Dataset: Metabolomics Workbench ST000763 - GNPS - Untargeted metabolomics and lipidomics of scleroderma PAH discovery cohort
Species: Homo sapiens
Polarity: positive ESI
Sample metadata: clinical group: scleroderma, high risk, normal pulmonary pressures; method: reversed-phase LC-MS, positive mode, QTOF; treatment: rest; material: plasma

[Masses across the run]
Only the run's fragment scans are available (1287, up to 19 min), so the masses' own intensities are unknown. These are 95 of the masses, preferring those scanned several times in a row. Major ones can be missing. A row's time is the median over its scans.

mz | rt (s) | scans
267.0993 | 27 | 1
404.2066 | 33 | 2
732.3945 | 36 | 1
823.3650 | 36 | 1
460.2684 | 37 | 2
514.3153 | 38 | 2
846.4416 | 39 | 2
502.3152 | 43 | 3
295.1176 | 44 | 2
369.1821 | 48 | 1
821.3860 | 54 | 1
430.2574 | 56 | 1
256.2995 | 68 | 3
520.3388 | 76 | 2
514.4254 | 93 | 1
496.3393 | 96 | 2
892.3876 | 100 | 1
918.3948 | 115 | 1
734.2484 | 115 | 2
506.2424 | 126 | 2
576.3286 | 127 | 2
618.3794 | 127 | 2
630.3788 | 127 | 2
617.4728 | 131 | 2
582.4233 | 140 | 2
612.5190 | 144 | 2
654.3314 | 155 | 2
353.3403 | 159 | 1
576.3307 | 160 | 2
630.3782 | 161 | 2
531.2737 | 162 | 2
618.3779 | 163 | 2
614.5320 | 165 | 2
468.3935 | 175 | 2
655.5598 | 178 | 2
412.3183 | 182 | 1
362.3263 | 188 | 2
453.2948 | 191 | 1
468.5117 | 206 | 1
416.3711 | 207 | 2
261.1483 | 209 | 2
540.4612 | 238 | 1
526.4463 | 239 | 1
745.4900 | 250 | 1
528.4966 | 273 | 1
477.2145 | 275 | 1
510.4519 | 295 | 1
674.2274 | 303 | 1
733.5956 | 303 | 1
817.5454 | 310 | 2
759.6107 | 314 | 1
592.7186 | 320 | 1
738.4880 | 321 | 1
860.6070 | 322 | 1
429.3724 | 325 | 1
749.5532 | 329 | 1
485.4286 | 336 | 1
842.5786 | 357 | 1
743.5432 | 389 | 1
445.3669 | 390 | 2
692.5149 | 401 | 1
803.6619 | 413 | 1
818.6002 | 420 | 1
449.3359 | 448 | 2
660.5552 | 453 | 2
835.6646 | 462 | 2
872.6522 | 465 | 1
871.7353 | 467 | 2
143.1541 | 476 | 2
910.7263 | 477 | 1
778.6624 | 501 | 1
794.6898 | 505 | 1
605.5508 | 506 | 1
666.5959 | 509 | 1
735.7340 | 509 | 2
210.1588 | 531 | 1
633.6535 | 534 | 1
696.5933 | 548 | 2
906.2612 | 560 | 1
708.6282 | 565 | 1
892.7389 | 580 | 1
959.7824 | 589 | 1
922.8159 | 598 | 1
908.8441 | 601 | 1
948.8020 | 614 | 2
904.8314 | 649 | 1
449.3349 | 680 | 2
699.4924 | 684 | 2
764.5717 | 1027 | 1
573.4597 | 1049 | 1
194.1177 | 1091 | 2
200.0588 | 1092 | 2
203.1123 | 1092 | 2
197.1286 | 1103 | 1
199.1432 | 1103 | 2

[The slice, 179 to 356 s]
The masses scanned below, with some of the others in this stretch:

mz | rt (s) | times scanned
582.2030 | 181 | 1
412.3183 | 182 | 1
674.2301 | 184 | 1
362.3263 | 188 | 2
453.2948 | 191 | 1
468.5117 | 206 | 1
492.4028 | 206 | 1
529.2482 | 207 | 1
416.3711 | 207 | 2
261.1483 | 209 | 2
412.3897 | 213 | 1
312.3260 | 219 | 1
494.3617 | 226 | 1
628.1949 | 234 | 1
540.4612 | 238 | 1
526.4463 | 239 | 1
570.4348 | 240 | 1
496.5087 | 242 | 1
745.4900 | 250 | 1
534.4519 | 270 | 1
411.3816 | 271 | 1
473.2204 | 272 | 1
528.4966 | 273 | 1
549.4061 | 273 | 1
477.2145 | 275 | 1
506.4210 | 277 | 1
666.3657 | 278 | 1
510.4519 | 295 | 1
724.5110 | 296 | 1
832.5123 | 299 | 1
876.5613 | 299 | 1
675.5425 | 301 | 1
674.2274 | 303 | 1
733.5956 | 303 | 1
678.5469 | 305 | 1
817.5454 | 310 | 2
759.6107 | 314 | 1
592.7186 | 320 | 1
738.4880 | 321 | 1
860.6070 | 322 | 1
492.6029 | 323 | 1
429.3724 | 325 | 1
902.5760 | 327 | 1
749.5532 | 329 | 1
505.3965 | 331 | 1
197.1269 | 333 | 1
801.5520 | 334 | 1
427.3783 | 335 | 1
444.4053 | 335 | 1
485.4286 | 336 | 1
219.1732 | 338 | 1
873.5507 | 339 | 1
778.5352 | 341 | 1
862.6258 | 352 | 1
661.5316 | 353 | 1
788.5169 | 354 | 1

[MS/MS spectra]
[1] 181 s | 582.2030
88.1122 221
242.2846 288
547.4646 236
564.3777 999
Likely siloxane background ion. A better scan would help confirm this. Estimated probability 0.85.

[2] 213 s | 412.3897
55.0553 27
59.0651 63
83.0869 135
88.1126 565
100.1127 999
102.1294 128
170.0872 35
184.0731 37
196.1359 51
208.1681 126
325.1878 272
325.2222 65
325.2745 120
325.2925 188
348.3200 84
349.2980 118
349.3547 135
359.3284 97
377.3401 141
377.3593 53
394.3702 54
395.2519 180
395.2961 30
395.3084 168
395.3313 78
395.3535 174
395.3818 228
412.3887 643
Fragments with one fitting formula: 100.1127 C6H14N+, 88.1126 C5H14N+.

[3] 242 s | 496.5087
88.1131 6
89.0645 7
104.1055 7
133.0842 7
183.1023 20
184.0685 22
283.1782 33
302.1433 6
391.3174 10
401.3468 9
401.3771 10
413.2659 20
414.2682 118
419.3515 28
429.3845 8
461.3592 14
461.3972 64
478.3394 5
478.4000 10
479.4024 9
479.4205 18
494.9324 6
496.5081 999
Best ion formula, uncertain: C32H66NO2+. This spectrum alone may not be enough to confirm it.

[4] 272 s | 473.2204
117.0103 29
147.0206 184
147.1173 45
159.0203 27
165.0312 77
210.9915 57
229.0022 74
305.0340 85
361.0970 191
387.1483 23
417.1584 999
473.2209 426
Tentative formulas, best first: C23H39O6P2+ 0.33. Losses from the precursor: C4H8 to 417.1584.

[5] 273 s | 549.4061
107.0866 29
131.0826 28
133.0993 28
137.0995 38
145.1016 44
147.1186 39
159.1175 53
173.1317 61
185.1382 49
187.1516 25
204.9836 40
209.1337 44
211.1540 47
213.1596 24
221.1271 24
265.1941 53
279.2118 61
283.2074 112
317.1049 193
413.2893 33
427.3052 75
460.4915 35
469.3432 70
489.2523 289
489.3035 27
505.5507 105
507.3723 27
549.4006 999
Fragments with one fitting formula: 173.1317 C13H17+, 159.1175 C12H15+, 145.1016 C11H13+.

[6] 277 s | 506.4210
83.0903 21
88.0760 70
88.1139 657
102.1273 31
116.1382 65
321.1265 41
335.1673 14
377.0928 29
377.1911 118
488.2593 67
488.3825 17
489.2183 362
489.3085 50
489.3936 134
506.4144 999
Losses from the precursor: NH3 to 489.3936. Fragments with one fitting formula: 88.0760 C4H10NO+.

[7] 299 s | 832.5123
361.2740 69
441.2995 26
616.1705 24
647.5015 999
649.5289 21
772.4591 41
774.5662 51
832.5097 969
PS 40:8, C46H74NO10P, [M+H]+; phosphatidylserine by its class-specific fragments.
Peaks:
- m/z 832.5097 precursor
- m/z 772.4591 C43H67NO9P+ (C3H8O lost)
- m/z 361.2740 C23H37O3+

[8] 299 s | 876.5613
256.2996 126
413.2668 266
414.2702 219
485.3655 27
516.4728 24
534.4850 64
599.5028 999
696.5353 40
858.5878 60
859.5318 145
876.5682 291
Composition C45H83NO13P+; not identified further. Estimated probability 0.97.
Peaks:
- m/z 876.5682 precursor
- m/z 859.5318 C45H80O13P+ (NH3 lost)
- m/z 599.5028 C39H67O4+
- m/z 414.2702 C18H40NO9+
- m/z 256.2996 C17H38N+

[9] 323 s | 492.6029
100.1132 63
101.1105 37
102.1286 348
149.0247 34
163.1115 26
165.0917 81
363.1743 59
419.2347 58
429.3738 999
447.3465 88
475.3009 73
Fragments with one fitting formula: 165.0917 C10H13O2+, 102.1286 C6H16N+.

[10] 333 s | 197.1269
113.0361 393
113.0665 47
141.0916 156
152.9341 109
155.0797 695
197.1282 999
Best ion formula, uncertain: C10H17N2O2+. A better scan would help confirm this.

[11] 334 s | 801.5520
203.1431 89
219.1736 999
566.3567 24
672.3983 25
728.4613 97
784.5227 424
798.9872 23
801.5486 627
Tentatively Irganox 3114, CC(C)(C)c1cc(Cn2c(=O)n(Cc3cc(C(C)(C)C)c(O)c(C(C)(C)C)c3)c(=O)n(Cc3cc(C(C)(C)C)c(O)c(C(C)(C)C)c3)c2=O)cc(C(C)(C)C)c1O (C48H69N3O6, [M+NH4]+). Estimated probability 0.66.
Ranked candidates for C48H69N3O6 [M+NH4]+:
- Irganox 3114, CC(C)(C)c1cc(Cn2c(=O)n(Cc3cc(C(C)(C)C)c(O)c(C(C)(C)C)c3)c(=O)n(Cc3cc(C(C)(C)C)c(O)c(C(C)(C)C)c3)c2=O)cc(C(C)(C)C)c1O 66%
- none of these 34%
Peaks:
- m/z 801.5486 precursor
- m/z 784.5227 C48H70N3O6+ (NH3 lost)
- m/z 728.4613 C44H62N3O6+ (C4H11N lost)
- m/z 219.1736 C15H23O+
- m/z 203.1431 C14H19O+

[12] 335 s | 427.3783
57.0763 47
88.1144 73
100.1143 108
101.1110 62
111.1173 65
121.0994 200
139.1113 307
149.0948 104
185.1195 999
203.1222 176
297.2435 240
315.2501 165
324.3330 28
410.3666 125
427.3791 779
Composition C26H51O4+; not identified further. A better scan would help confirm this.

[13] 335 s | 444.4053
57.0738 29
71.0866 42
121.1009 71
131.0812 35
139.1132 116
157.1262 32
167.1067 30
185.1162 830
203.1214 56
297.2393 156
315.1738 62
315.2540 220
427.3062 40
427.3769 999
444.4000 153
C26H54NO4+; most likely C26H50O4 as [M+NH4]+. No structure assigned. A better scan would help confirm this. Estimated probability 0.87.
Ranked candidates for C26H50O4 [M+NH4]+:
- Dioctyl sebacate, CCCCCCCCOC(=O)CCCCCCCCC(=O)OCCCCCCCC 29%
- bis(6-methylheptyl) decanedioate, CC(C)CCCCCOC(=O)CCCCCCCCC(=O)OCCCCCC(C)C 6%
- none of these 65%
Peaks:
- m/z 444.4000 precursor
- m/z 427.3769 C26H51O4+ (NH3 lost)
- m/z 315.2540 C18H35O4+
- m/z 121.1009 C9H13+
- m/z 71.0866 C5H11+

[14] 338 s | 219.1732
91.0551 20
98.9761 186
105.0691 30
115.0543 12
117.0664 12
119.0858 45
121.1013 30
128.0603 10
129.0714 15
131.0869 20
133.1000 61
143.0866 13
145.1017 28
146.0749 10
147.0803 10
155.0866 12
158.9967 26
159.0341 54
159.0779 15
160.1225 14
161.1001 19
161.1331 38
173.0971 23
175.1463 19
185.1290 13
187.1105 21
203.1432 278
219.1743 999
Fragments with one fitting formula: 161.1331 C12H17+, 145.1017 C11H13+, 121.1013 C9H13+, 119.0858 C9H11+.

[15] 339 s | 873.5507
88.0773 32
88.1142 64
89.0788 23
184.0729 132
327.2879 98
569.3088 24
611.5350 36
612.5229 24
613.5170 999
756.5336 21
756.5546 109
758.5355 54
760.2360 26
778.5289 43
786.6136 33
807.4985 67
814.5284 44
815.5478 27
[M+H]+ of PI 37:4, C46H81O13P. Estimated probability 0.93.
Peaks:
- m/z 807.4985 C41H76O13P+ (C5H6 lost)
- m/z 613.5170 C40H69O4+
- m/z 327.2879 C20H39O3+

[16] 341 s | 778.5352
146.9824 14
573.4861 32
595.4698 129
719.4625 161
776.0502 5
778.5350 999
Best ion formula, uncertain: C42H78NNaO8P+. Estimated probability 0.51.
Peaks:
- m/z 778.5350 precursor
- m/z 719.4625 C39H69NaO8P+ (C3H9N lost)
- m/z 146.9824 C2H5NaO4P+

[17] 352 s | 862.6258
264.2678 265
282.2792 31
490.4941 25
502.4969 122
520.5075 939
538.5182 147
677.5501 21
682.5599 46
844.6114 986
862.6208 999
A weak lead: Hex2Cer 34:1;O2, C46H87NO13, [M+H]+. Estimated probability 0.67.
Peaks:
- m/z 862.6208 precursor
- m/z 844.6114 C46H86NO12+ (H2O lost)
- m/z 682.5599 C40H76NO7+
- m/z 538.5182 C34H68NO3+
- m/z 520.5075 C34H66NO2+
- m/z 502.4969 C34H64NO+
- m/z 264.2678 C18H34N+

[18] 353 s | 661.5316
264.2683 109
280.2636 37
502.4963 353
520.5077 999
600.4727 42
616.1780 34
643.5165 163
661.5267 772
Probably PE-Cer 34:1;O2, C36H73N2O6P, as [M+H]+. Estimated probability 0.73.
Peaks:
- m/z 661.5267 precursor
- m/z 643.5165 C36H72N2O5P+ (H2O lost)
- m/z 600.4727 C34H67NO5P+ (C2H7NO lost)
- m/z 520.5077 C34H66NO2+
- m/z 502.4963 C34H64NO+
- m/z 264.2683 C18H34N+

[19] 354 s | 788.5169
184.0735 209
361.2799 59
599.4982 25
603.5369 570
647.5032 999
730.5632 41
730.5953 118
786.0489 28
Composition C45H75NO8P+; not identified further. Estimated probability 0.90. Class: Glycerophospholipids.
Peaks:
- m/z 647.5032 C43H67O4+
- m/z 603.5369 C39H71O4+
- m/z 184.0735 C5H15NO4P+

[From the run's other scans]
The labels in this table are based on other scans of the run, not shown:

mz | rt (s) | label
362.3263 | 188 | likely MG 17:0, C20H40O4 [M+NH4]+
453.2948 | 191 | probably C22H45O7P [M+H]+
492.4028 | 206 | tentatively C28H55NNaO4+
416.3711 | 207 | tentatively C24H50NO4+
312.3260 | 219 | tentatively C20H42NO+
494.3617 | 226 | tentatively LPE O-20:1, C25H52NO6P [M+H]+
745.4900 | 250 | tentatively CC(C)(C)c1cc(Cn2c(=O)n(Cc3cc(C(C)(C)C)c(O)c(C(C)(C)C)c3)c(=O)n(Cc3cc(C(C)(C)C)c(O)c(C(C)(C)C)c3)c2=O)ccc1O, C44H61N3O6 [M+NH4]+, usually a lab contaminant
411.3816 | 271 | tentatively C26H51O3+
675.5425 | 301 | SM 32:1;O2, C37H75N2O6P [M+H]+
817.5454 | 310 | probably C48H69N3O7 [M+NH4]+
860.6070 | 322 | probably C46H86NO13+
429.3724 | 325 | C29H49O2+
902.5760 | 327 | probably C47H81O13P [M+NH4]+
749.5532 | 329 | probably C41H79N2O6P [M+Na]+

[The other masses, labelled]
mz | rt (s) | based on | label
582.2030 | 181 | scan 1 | probably a siloxane background ion
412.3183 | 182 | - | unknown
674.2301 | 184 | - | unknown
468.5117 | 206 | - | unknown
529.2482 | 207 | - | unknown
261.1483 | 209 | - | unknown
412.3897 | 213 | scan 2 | unknown
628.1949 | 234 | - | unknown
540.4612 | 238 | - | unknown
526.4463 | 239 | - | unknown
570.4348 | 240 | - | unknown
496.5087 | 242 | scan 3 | tentatively C32H66NO2+
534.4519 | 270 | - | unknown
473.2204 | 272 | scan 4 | unknown
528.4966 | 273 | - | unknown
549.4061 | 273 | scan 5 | unknown
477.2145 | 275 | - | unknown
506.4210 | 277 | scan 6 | unknown
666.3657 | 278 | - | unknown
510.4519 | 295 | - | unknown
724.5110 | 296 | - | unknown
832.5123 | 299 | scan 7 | PS 40:8, C46H74NO10P [M+H]+
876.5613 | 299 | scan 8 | C45H83NO13P+
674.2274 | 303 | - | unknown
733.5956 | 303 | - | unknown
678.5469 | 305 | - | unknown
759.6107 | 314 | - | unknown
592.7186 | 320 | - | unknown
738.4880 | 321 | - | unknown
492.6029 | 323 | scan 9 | unknown
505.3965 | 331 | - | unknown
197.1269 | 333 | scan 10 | tentatively C10H17N2O2+
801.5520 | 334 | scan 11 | tentatively Irganox 3114, C48H69N3O6 [M+NH4]+, usually a lab contaminant
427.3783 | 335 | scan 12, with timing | probably [M+H]+ of the molecule that gives 444.4053 (C26H50O4)
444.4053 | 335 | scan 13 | probably C26H50O4 [M+NH4]+
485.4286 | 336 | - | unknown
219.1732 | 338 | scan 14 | unknown
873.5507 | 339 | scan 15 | PI 37:4, C46H81O13P [M+H]+
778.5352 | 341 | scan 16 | tentatively C42H78NNaO8P+
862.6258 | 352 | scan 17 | tentatively Hex2Cer 34:1;O2, C46H87NO13 [M+H]+
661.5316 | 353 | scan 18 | likely PE-Cer 34:1;O2, C36H73N2O6P [M+H]+
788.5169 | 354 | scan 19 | C45H75NO8P+

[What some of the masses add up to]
- At 335 s, 2 masses probably come from one molecule, C26H50O4: 444.4053 [M+NH4]+ and 427.3783 [M+H]+.